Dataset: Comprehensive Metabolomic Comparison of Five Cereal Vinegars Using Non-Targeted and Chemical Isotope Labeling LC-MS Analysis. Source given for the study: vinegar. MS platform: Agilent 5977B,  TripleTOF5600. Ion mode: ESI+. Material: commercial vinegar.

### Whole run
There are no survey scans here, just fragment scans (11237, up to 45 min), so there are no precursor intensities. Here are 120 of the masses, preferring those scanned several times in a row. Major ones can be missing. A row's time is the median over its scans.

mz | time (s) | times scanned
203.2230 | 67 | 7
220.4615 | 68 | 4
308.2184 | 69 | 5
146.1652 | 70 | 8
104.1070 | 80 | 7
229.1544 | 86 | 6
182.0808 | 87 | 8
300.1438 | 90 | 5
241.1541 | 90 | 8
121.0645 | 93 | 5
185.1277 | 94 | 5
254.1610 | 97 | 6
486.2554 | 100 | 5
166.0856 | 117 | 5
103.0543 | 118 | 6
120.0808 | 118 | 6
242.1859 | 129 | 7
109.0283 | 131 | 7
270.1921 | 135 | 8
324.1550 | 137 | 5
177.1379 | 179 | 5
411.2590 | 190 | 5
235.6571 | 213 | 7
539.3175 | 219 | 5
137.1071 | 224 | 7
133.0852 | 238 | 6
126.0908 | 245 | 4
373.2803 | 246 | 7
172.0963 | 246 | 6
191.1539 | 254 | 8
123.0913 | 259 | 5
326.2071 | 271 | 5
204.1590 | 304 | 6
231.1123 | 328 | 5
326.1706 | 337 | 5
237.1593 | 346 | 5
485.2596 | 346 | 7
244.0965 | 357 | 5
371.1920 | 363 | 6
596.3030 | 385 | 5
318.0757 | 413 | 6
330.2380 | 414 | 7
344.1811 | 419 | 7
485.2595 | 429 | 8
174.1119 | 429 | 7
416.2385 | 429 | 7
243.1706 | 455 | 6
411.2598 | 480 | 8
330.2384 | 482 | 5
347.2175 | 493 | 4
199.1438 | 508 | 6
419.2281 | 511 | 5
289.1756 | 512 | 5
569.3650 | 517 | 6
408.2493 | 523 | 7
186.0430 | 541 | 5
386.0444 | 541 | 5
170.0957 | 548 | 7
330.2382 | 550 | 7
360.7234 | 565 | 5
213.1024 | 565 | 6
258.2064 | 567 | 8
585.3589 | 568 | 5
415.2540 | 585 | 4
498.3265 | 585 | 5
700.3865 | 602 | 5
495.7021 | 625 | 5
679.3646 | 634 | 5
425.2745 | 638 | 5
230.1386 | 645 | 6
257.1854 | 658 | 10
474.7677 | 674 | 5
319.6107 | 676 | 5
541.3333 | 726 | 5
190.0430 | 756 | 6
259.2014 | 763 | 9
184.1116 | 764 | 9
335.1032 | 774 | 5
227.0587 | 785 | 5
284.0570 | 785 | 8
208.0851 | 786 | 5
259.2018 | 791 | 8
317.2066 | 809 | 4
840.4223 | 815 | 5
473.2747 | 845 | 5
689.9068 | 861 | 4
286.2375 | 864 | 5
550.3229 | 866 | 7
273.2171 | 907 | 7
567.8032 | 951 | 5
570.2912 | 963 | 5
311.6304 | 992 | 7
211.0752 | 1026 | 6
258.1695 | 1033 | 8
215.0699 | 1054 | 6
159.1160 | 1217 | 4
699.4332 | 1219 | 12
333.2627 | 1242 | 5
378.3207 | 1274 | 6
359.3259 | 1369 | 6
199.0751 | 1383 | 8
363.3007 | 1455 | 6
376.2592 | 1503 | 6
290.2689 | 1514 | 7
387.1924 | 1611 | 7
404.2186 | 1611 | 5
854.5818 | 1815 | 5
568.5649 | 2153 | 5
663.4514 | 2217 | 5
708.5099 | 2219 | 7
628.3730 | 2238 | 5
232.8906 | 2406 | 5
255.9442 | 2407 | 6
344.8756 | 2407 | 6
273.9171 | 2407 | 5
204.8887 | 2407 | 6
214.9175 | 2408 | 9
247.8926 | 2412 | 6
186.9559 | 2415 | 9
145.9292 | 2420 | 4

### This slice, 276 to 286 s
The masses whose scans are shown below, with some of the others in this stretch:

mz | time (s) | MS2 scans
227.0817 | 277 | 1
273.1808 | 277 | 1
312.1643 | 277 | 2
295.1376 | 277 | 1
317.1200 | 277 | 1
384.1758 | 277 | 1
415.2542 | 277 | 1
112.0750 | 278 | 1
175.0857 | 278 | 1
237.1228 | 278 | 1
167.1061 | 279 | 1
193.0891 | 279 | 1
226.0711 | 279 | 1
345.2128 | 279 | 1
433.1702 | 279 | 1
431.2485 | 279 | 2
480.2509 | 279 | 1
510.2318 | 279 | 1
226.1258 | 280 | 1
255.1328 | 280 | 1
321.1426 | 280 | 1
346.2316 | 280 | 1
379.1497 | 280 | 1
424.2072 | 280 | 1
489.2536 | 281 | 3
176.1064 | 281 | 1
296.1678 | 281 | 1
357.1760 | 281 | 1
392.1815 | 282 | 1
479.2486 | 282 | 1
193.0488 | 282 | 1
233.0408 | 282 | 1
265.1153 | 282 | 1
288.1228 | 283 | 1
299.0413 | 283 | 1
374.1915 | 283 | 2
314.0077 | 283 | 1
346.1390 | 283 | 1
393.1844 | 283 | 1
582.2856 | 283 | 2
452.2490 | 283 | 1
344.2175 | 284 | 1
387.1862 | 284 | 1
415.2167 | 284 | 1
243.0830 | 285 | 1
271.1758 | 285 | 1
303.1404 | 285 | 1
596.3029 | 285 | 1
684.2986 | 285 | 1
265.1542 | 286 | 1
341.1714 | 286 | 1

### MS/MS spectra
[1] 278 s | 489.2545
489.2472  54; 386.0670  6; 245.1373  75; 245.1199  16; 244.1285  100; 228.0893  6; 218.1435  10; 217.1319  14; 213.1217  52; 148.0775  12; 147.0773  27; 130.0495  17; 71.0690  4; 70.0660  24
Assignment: Small ions: 130.0495 C5H8NO3+, 70.0660 C4H8N+. Commonly read as 70.0660 (proline immonium), though other structures fit.

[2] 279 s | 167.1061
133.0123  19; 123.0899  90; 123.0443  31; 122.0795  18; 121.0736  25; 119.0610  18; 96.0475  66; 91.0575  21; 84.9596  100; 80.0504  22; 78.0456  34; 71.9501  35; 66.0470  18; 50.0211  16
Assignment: C10H15O2+; most likely C10H14O2 as [M+H]+. No structure assigned. Some main peaks are unassigned, so the spectrum may be mixed.

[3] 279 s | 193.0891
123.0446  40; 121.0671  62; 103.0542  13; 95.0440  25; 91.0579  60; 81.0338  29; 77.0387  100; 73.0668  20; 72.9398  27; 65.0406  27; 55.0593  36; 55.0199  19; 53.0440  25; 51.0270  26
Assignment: No annotation.

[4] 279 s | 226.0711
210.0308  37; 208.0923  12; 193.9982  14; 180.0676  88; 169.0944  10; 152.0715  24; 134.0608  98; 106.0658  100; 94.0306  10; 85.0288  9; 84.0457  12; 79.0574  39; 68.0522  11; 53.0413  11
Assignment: Tentative composition C10H12NO5+. This spectrum alone may not be enough to confirm it. Confidence 0.79.
Fragment ions:
- 84.0457 C4H6NO+
- 85.0288 C4H5O2+
- 106.0658 C7H8N+
- 134.0608 C8H8NO+ (loss of C2H4O4)
- 152.0715 C8H10NO2+ (loss of C2H2O3)

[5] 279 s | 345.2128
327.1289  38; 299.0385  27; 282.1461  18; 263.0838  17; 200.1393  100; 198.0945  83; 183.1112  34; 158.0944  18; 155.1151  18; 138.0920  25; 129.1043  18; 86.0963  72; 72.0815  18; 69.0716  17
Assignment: C15H29N4O5+; most likely C15H28N4O5 as [M+H]+. No structure assigned. This scan alone may not settle the call. Confidence 0.92.
Fragment ions:
- 72.0815 C4H10N+
- 86.0963 C5H12N+
- 138.0920 C8H12NO+
- 200.1393 C9H18N3O2+
- 282.1461 C13H20N3O4+
Structure candidates for C15H28N4O5 [M+H]+, most likely first:
- Asn-Leu-Val, CC(C)CC(NC(=O)C(N)CC(N)=O)C(=O)NC(C(=O)O)C(C)C (13%)
- Asn-Ile-Val, CCC(C)C(NC(=O)C(N)CC(N)=O)C(=O)NC(C(=O)O)C(C)C (10%)
- other (77%)

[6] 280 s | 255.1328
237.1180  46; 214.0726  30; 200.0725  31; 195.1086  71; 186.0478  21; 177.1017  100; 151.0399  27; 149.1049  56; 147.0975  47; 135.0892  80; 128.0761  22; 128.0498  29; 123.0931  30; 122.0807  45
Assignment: C12H19N2O4+; most likely C12H18N2O4 as [M+H]+. No structure assigned.

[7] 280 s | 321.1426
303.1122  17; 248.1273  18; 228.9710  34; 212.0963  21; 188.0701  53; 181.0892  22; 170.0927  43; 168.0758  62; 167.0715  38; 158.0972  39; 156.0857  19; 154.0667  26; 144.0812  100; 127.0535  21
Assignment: Small ions: 158.0972 C11H12N+, 144.0812 C10H10N+.

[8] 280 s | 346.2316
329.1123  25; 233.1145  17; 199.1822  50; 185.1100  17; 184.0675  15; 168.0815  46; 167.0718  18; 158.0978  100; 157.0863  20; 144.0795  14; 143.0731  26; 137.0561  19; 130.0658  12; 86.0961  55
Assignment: Small ions: 158.0978 C11H12N+, 130.0658 C9H8N+, 86.0961 C5H12N+. Commonly read as 86.0961 (leucine or isoleucine immonium), though other structures fit.

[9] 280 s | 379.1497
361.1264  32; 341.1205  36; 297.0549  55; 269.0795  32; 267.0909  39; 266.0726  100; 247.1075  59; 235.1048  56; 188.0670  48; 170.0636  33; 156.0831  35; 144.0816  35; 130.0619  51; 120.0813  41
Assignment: C18H23N2O7+; most likely C18H22N2O7 as [M+H]+. No structure assigned. This scan alone may not settle the call. Confidence 0.90.
Fragment ions:
- 120.0813 C8H10N+
- 144.0816 C10H10N+
- 247.1075 C13H15N2O3+
- 267.0909 C16H13NO3+•
- 269.0795 C16H13O4+

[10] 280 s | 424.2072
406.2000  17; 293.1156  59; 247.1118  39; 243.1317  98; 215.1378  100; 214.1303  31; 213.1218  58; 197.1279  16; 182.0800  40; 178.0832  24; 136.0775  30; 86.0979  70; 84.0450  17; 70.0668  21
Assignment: Tentative composition C20H30N3O7+. This scan alone may not settle the call.

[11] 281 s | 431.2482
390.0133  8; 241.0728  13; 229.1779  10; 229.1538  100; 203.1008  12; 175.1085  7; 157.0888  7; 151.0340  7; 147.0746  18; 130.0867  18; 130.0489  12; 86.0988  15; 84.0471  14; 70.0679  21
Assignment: Tentative composition C19H35N4O7+. This spectrum alone may not be enough to confirm it. Confidence 0.56.
Fragment ions:
- 130.0867 C6H12NO2+
- 175.1085 C7H15N2O3+
- 229.1538 C11H21N2O3+

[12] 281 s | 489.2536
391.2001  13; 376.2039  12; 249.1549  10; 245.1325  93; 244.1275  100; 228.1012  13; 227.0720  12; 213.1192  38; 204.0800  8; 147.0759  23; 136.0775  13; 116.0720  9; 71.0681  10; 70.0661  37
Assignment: Possibly a dimer of the ion at 245.1325. Small ions: 147.0759 C5H11N2O3+, 70.0661 C4H8N+. Commonly read as 70.0661 (proline immonium), though other structures fit.

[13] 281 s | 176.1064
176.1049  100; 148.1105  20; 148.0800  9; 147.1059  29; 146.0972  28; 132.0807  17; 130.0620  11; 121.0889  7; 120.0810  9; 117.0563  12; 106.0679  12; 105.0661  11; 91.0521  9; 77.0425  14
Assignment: Neutral losses: CH2O to 146.0972. Small ions: 146.0972 C10H12N+, 132.0807 C9H10N+, 120.0810 C8H10N+. Commonly read as 120.0810 (phenylalanine immonium), though other structures fit.

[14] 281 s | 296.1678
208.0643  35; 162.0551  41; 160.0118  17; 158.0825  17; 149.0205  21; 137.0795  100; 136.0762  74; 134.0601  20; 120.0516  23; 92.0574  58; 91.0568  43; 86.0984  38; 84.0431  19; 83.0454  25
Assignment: Tentative composition C15H23N2O4+. What was isolated is the M+1 isotope of that ion.

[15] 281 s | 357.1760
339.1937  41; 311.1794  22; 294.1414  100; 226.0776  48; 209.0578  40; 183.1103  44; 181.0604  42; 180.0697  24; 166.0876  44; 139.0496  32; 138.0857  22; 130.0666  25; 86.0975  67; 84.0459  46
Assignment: Tentative composition C15H25N4O6+.

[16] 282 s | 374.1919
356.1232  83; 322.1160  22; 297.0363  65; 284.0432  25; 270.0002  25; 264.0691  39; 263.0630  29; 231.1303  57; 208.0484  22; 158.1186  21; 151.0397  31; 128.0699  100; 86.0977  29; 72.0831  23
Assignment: Small ions: 158.1186 C8H16NO2+, 86.0977 C5H12N+. Commonly read as 86.0977 (leucine or isoleucine immonium), though other structures fit.

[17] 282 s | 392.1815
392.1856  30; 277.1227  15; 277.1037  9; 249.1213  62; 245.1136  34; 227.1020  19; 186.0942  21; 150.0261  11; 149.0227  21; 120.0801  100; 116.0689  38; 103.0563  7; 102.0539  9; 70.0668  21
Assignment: Likely Phe-Glu-Pro, NC(Cc1ccccc1)C(=O)NC(CCC(=O)O)C(=O)N1CCCC1C(=O)O or a close isomer (C19H25N3O6, [M+H]+). Confidence 0.73. Likely class: Carboxylic acids and derivatives.
Fragment ions:
- 120.0801 C8H10N+
- 149.0227 C8H5O3+
- 227.1020 C10H15N2O4+
- 245.1136 C10H17N2O5+
- 277.1227 C17H15N3O+•
- 392.1856 C19H26N3O6+ precursor

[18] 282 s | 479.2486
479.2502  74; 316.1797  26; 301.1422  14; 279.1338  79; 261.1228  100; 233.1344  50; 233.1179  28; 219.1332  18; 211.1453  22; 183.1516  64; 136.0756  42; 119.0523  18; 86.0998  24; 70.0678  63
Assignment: Tentative composition C23H35N4O7+. Confidence 0.55.
Fragment ions:
- 136.0756 C8H10NO+
- 211.1453 C11H19N2O2+
- 219.1332 C9H19N2O4+
- 233.1179 C14H17O3+
- 233.1344 C18H17+
- 261.1228 C14H17N2O3+
- 279.1338 C14H19N2O4+
- 316.1797 C21H22N3+
- 479.2502 C23H35N4O7+ precursor

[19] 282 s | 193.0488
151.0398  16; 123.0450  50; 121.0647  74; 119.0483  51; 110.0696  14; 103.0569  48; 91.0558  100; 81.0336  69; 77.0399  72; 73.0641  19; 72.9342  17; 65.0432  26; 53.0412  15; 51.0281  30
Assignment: C10H9O4+; most likely C10H8O4 as [M+H]+. No structure assigned.

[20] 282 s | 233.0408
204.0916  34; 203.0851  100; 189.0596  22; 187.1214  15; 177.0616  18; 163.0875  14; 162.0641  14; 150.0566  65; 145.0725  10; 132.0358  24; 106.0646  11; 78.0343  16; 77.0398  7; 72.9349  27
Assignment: Small ions: 77.0398 C6H5+.

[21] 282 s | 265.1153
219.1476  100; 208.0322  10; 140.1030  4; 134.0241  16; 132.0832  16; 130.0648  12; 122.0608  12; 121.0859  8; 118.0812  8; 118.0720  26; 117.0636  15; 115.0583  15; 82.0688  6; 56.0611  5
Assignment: Ion formula C11H18N2NaO4+; adduct and structure open. Another ion of the same compound would help confirm this.

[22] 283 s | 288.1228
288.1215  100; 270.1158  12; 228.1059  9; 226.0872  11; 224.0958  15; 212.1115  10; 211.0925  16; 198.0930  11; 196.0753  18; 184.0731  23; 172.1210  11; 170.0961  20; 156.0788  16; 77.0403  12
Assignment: Unassigned.

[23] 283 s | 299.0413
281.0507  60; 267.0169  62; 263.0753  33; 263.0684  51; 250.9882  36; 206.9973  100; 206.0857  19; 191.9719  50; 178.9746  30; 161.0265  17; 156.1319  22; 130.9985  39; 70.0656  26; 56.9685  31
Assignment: Neutral losses: CH4O to 267.0169. Small ions: 70.0656 C4H8N+. Commonly read as 70.0656 (proline immonium), though other structures fit.

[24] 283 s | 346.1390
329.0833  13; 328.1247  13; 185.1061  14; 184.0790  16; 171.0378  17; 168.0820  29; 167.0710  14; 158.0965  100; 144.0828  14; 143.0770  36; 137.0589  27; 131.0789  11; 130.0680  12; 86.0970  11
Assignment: Small ions: 158.0965 C11H12N+, 86.0970 C5H12N+.

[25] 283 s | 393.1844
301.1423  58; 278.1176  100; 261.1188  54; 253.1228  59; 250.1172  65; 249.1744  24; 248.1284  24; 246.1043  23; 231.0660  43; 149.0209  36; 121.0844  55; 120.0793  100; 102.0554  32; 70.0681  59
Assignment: [M+H]+ of C19H25N3O6; a weak lead is Phe-Glu-Pro, NC(Cc1ccccc1)C(=O)NC(CCC(=O)O)C(=O)N1CCCC1C(=O)O or something close to it. Confidence 0.63. Likely class: Carboxylic acids and derivatives. What was isolated is the M+1 isotope of that ion.

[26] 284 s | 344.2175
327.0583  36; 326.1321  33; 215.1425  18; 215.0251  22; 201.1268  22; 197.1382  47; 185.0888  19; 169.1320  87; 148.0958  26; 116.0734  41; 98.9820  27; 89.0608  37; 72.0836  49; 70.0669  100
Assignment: Small ions: 89.0608 C4H9O2+. Commonly read as 89.0608 (polyethylene glycol unit), though other structures fit.

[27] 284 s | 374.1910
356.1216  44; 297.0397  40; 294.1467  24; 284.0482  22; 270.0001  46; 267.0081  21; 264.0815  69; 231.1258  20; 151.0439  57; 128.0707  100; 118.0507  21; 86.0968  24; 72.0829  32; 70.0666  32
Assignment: Small ions: 118.0507 C4H8NO3+, 86.0968 C5H12N+. Commonly read as 86.0968 (leucine or isoleucine immonium), though other structures fit.

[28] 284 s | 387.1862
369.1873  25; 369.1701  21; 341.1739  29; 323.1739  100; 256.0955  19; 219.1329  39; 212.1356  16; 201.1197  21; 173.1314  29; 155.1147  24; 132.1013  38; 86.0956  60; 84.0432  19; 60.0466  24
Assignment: C16H27N4O7+; most likely C16H26N4O7 as [M+H]+. No structure assigned. This scan alone may not settle the call. Confidence 0.74.
Fragment ions:
- 86.0956 C5H12N+
- 132.1013 C6H14NO2+
- 219.1329 C9H19N2O4+
- 323.1739 C15H23N4O4+ (loss of CH2O2 + H2O)

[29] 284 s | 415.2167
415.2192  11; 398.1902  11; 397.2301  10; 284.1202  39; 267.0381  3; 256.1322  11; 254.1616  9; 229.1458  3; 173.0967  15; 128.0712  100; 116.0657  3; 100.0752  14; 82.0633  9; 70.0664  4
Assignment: Neutral losses: NH3 to 398.1902. Small ions: 128.0712 C6H10NO2+.

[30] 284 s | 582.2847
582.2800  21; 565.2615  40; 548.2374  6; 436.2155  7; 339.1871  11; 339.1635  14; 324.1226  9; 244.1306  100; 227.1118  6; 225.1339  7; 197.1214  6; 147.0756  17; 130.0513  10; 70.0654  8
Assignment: Neutral losses: NH3 to 565.2615. Small ions: 70.0654 C4H8N+.

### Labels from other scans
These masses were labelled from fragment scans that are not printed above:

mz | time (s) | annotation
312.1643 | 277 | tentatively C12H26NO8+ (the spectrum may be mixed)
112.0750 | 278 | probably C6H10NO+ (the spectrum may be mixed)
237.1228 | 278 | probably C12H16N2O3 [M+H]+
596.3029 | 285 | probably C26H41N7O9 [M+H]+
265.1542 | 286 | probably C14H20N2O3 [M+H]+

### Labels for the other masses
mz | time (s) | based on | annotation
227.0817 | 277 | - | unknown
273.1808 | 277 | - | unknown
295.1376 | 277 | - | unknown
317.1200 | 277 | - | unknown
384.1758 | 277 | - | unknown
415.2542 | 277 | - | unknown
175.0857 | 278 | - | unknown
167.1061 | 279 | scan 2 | probably C10H14O2 [M+H]+ (the spectrum may be mixed)
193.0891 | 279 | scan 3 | unknown
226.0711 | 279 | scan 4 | tentatively C10H12NO5+
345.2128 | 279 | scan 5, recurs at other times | probably C15H28N4O5 [M+H]+ (perhaps background, or a peak's tail)
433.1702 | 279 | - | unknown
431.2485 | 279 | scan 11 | tentatively C19H35N4O7+
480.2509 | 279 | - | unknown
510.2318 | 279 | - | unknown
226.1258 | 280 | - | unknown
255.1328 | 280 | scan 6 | probably C12H18N2O4 [M+H]+
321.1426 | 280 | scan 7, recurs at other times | unknown (perhaps background, or a peak's tail)
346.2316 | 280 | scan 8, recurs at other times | unknown (perhaps background, or a peak's tail)
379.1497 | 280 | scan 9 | probably C18H22N2O7 [M+H]+
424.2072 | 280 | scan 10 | tentatively C20H30N3O7+
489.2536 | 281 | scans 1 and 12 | unknown
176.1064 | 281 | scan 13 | unknown
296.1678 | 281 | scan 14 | perhaps an isotope peak of C15H23N2O4+
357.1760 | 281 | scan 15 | tentatively C15H25N4O6+
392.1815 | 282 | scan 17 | likely Phe-Glu-Pro or an isomer, C19H25N3O6 [M+H]+
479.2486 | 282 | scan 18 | tentatively C23H35N4O7+
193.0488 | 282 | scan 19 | probably C10H8O4 [M+H]+
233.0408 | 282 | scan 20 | unknown
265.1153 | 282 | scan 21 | probably C11H18N2NaO4+
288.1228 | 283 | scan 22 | unknown
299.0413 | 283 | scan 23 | unknown
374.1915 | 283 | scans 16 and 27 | unknown
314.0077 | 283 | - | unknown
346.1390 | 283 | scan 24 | unknown
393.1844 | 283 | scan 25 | perhaps an isotope peak of C19H26N3O6+
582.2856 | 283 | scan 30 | unknown
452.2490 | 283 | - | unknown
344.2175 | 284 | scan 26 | unknown
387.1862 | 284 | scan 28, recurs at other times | probably C16H26N4O7 [M+H]+ (perhaps background, or a peak's tail)
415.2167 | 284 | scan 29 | unknown
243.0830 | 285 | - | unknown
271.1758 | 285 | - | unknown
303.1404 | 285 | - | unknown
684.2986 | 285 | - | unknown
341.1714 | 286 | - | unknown